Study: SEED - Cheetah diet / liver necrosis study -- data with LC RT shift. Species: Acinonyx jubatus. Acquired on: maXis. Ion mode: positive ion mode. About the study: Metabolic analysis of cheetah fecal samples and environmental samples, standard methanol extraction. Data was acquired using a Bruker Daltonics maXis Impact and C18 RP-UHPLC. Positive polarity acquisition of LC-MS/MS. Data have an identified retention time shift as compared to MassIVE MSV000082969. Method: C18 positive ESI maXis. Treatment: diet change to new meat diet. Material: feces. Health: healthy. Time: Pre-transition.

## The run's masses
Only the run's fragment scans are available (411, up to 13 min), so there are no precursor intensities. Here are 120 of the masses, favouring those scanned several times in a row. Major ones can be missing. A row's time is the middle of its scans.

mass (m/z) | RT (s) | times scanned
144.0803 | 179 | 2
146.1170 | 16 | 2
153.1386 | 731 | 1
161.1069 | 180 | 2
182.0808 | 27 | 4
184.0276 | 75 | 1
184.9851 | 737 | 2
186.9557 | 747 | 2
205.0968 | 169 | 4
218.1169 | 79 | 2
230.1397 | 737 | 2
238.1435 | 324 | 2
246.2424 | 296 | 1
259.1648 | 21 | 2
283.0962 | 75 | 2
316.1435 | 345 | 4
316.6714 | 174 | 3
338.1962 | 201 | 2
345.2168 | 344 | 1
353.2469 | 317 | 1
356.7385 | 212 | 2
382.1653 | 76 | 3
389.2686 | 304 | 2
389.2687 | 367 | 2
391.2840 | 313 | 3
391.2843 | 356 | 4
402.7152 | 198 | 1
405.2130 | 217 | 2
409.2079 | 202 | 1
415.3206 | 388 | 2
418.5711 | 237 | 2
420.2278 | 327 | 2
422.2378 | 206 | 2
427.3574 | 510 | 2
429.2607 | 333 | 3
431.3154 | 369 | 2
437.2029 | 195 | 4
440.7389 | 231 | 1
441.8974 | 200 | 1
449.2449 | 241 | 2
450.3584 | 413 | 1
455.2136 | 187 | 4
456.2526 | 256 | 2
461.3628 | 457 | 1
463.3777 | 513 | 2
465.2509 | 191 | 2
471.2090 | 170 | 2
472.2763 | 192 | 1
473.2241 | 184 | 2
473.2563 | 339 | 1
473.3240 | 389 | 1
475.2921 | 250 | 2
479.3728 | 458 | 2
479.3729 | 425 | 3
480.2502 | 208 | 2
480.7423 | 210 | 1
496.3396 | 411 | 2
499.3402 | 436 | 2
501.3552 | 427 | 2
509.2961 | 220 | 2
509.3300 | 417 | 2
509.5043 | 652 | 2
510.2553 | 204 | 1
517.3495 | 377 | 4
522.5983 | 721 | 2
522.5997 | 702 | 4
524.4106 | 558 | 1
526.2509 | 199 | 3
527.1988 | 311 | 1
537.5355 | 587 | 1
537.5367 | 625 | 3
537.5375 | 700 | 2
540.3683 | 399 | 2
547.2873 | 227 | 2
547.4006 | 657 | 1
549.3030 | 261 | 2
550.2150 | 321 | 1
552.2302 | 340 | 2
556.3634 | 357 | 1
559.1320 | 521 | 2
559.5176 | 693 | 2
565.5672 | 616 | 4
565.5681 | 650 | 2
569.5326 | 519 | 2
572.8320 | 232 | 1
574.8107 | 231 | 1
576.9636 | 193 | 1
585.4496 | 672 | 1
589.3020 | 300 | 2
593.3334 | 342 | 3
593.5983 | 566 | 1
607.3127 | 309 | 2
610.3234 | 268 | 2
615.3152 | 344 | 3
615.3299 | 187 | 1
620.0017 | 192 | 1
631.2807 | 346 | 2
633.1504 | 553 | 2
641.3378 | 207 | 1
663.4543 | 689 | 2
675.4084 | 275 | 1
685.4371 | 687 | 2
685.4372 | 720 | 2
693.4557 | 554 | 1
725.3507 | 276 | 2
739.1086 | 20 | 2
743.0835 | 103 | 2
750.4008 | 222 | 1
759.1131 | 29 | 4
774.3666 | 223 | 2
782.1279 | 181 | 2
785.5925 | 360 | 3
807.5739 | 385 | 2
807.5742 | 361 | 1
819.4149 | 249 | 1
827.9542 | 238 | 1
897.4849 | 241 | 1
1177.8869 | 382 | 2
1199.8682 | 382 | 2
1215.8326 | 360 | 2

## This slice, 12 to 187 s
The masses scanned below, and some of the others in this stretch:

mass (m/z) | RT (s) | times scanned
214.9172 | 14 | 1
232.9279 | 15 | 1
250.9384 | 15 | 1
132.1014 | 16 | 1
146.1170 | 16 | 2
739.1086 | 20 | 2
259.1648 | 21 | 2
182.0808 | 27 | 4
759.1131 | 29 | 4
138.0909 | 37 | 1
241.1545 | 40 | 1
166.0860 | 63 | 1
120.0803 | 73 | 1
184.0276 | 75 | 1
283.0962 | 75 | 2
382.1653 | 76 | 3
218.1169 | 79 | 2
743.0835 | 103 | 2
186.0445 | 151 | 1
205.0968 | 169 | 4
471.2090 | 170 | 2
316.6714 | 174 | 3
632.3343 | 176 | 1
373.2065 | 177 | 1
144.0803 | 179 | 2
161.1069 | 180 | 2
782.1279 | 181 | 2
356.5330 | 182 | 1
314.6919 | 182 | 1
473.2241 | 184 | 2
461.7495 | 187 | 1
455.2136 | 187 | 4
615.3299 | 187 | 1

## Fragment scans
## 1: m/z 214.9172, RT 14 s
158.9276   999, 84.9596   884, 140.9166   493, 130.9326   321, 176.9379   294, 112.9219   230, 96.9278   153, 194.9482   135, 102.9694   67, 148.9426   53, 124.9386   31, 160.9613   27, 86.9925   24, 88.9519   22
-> Likely inorganic or metal-containing ion. Confidence 0.80.

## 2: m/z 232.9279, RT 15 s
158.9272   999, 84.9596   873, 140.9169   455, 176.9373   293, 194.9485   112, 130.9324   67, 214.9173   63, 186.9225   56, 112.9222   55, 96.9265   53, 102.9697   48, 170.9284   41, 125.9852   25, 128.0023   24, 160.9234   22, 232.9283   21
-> Likely inorganic or metal-containing ion. Confidence 0.80.

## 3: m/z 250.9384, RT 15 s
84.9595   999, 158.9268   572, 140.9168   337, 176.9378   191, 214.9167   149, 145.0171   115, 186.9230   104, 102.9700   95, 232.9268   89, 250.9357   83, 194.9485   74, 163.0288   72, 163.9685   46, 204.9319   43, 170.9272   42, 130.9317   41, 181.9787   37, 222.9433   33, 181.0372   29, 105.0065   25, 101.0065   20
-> Likely inorganic or metal-containing ion. Confidence 0.80.

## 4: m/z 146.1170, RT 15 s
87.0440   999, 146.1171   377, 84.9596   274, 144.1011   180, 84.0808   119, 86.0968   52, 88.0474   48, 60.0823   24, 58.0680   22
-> Tentatively Acetylcholine, CC(=O)OCC[N+](C)(C)C (C7H16NO2, [M]+). Confidence 0.57.
Peak assignments: m/z 84.0808 C5H10N+ (C2H6O2 lost) | m/z 86.0968 C5H12N+ (C2H4O2 lost) | m/z 87.0440 C4H7O2+ (C3H9N lost) | m/z 146.1171 C7H16NO2+ (precursor)
Ranked candidates for C7H16NO2 [M]+: Acetylcholine, CC(=O)OCC[N+](C)(C)C 0.57 | Deoxycarnitine, C[N+](C)(C)CCCC(=O)O 0.09 | something else 0.34

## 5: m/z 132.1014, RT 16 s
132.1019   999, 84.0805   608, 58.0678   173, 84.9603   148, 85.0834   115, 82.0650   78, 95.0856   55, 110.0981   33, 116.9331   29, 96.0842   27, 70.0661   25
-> Likely formula C6H13NO2 ([M+H]+, ion C6H14NO2+). This scan alone may not settle the call. Confidence 0.86.
Peak assignments: m/z 82.0650 C5H8N+ | m/z 84.0805 C5H10N+ (CH4O2 lost) | m/z 132.1019 C6H14NO2+ (precursor)

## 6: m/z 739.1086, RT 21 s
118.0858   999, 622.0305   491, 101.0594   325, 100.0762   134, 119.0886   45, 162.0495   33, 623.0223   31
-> Low-mass fragments fit 118.0858 C5H12NO2+, 100.0762 C5H10NO+.

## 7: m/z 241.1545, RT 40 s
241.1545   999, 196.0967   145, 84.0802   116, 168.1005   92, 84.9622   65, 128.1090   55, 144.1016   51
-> Composition C12H21N2O3+; not identified further. Confidence 0.95.
Peak assignments: m/z 84.0802 C5H10N+ (C7H11NO3 lost) | m/z 144.1016 C7H14NO2+ (C5H7NO lost) | m/z 168.1005 C9H14NO2+ (C3H7NO lost) | m/z 196.0967 C10H14NO3+ (C2H7N lost) | m/z 241.1545 C12H21N2O3+ (precursor)

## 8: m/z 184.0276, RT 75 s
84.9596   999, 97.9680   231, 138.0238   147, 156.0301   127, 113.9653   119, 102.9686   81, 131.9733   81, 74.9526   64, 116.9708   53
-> Likely inorganic or metal-containing ion. Confidence 0.80.

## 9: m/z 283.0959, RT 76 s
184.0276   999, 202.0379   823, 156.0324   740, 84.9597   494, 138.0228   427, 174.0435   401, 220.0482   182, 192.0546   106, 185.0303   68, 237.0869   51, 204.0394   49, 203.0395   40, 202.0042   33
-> Likely calcium adduct ion: CaC11H19N2O4+. Confidence 0.78.

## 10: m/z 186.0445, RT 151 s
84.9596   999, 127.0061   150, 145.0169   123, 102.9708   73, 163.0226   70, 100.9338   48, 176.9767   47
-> Likely calcium adduct ion: CaC6H12NO3+. Confidence 0.84.

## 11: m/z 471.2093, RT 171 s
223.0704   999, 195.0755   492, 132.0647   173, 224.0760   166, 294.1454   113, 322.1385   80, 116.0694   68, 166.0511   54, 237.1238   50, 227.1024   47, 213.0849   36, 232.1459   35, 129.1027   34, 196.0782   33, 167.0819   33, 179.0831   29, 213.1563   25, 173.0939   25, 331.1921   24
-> Low-mass fragments fit 132.0647 C5H10NO3+, 116.0694 C5H10NO2+.

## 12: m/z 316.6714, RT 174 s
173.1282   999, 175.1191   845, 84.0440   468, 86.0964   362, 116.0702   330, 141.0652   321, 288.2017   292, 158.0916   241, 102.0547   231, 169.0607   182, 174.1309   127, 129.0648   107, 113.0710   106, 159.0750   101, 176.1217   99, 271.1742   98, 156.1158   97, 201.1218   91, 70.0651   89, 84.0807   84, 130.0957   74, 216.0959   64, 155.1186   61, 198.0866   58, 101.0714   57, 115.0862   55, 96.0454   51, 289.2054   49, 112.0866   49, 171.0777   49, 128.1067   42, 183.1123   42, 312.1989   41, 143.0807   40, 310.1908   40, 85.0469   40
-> Low-mass fragments fit 116.0702 C5H10NO2+, 115.0862 C5H11N2O+, 113.0710 C5H9N2O+, 102.0547 C4H8NO2+, 101.0714 C4H9N2O+, 86.0964 C5H12N+, 84.0807 C5H10N+, 84.0440 C4H6NO+, 70.0651 C4H8N+.

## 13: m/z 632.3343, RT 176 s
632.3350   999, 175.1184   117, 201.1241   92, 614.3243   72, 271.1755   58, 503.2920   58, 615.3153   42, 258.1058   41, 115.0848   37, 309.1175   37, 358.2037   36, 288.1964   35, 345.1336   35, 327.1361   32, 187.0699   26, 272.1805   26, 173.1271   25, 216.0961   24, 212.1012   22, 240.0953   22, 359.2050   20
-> Losses from the precursor: H2O to 614.3243, C5H7NO3 to 503.2920.

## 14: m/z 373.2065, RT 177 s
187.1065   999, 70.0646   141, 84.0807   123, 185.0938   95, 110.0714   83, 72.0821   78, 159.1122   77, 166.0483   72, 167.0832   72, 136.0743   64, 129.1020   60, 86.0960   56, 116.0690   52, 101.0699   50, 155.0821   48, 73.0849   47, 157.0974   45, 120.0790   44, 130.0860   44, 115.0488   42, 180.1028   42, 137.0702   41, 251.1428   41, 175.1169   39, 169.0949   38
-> Composition C16H29N4O6+; not identified further. Confidence 1.00.
Peak assignments: m/z 70.0646 C4H8N+ | m/z 84.0807 C5H10N+ | m/z 86.0960 C5H12N+ | m/z 101.0699 C4H9N2O+ | m/z 110.0714 C5H8N3+ | m/z 129.1020 C6H13N2O+ | m/z 130.0860 C6H12NO2+ | m/z 137.0702 C7H9N2O+ | m/z 157.0974 C7H13N2O2+ | m/z 159.1122 C7H15N2O2+ | m/z 187.1065 C8H15N2O3+ (C8H14N2O3 lost)

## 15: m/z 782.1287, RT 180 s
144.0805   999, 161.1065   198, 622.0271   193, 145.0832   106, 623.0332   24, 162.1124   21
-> Low-mass fragments fit 161.1065 C10H13N2+, 144.0805 C10H10N+.

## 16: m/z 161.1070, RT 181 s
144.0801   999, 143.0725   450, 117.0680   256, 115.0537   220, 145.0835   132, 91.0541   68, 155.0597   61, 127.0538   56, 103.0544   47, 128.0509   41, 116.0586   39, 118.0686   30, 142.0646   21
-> [M+H]+ of C10H12N2, probably Tryptamine, NCCc1c[nH]c2ccccc12. Confidence 0.83. Class: Indoles and derivatives.
Peak assignments: m/z 91.0541 C7H7+ (C3H6N2 lost) | m/z 103.0544 C8H7+ (C2H6N2 lost) | m/z 115.0537 C9H7+ (CH6N2 lost) | m/z 143.0725 C10H9N+• | m/z 144.0801 C10H10N+ (NH3 lost)
Ranked candidates for C10H12N2 [M+H]+: Tryptamine, NCCc1c[nH]c2ccccc12 0.83 | something else 0.17

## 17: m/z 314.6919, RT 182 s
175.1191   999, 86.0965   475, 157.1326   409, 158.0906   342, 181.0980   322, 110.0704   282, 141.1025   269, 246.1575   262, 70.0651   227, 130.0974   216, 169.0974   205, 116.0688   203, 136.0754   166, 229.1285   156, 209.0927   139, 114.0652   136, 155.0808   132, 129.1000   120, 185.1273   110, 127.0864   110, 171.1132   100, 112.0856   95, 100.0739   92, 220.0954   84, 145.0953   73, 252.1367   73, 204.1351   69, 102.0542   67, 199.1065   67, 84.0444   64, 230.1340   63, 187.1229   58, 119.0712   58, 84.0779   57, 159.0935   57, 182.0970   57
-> Low-mass fragments fit 114.0652 C4H8N3O+, 110.0704 C5H8N3+, 102.0542 C4H8NO2+, 86.0965 C5H12N+, 84.0444 C4H6NO+, 70.0651 C4H8N+.

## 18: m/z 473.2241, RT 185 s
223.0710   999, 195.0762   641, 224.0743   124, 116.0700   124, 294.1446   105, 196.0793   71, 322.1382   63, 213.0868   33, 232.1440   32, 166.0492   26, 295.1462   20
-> Tentative composition C20H33N4O9+. This ion alone may not settle the call. Confidence 0.63.
Peak assignments: m/z 116.0700 C5H10NO2+ | m/z 195.0762 C9H11N2O3+ | m/z 223.0710 C10H11N2O4+ | m/z 294.1446 C14H20N3O4+ (C6H13NO5 lost) | m/z 322.1382 C15H20N3O5+ (C5H13NO4 lost)

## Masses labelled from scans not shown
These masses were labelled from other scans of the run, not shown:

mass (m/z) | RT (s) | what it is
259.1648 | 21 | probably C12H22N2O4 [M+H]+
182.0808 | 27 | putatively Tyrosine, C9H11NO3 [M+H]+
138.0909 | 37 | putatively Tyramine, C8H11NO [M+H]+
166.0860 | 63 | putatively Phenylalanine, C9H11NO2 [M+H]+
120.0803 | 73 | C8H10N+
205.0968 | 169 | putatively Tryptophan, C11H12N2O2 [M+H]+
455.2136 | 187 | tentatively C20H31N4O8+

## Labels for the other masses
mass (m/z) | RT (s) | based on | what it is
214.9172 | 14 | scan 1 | probably an inorganic or metal-containing ion
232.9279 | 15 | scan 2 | probably an inorganic or metal-containing ion
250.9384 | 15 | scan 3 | probably an inorganic or metal-containing ion
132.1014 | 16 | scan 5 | probably C6H13NO2 [M+H]+
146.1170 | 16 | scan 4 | tentatively Acetylcholine, C7H16NO2 [M]+
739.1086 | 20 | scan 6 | unassigned
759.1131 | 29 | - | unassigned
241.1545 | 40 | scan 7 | C12H21N2O3+
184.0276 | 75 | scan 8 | probably an inorganic or metal-containing ion
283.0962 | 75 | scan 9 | probably a calcium adduct ion
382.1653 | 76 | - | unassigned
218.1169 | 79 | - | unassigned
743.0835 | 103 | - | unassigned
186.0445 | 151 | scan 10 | probably a calcium adduct ion
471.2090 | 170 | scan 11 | unassigned
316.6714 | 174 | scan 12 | unassigned
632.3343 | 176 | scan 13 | unassigned
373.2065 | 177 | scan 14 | C16H29N4O6+
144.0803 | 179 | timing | probably [M+H-NH3]+ of the molecule that gives 161.1069 (likely Tryptamine)
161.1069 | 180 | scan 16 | likely Tryptamine, C10H12N2 [M+H]+
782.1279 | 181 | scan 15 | unassigned
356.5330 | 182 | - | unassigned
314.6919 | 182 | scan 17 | unassigned
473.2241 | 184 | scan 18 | tentatively C20H33N4O9+
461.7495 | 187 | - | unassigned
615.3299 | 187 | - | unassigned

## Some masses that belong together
- At 180 s, 2 masses probably come from one molecule, likely Tryptamine (C10H12N2): 161.1069 [M+H]+ and 144.0803 [M+H-NH3]+.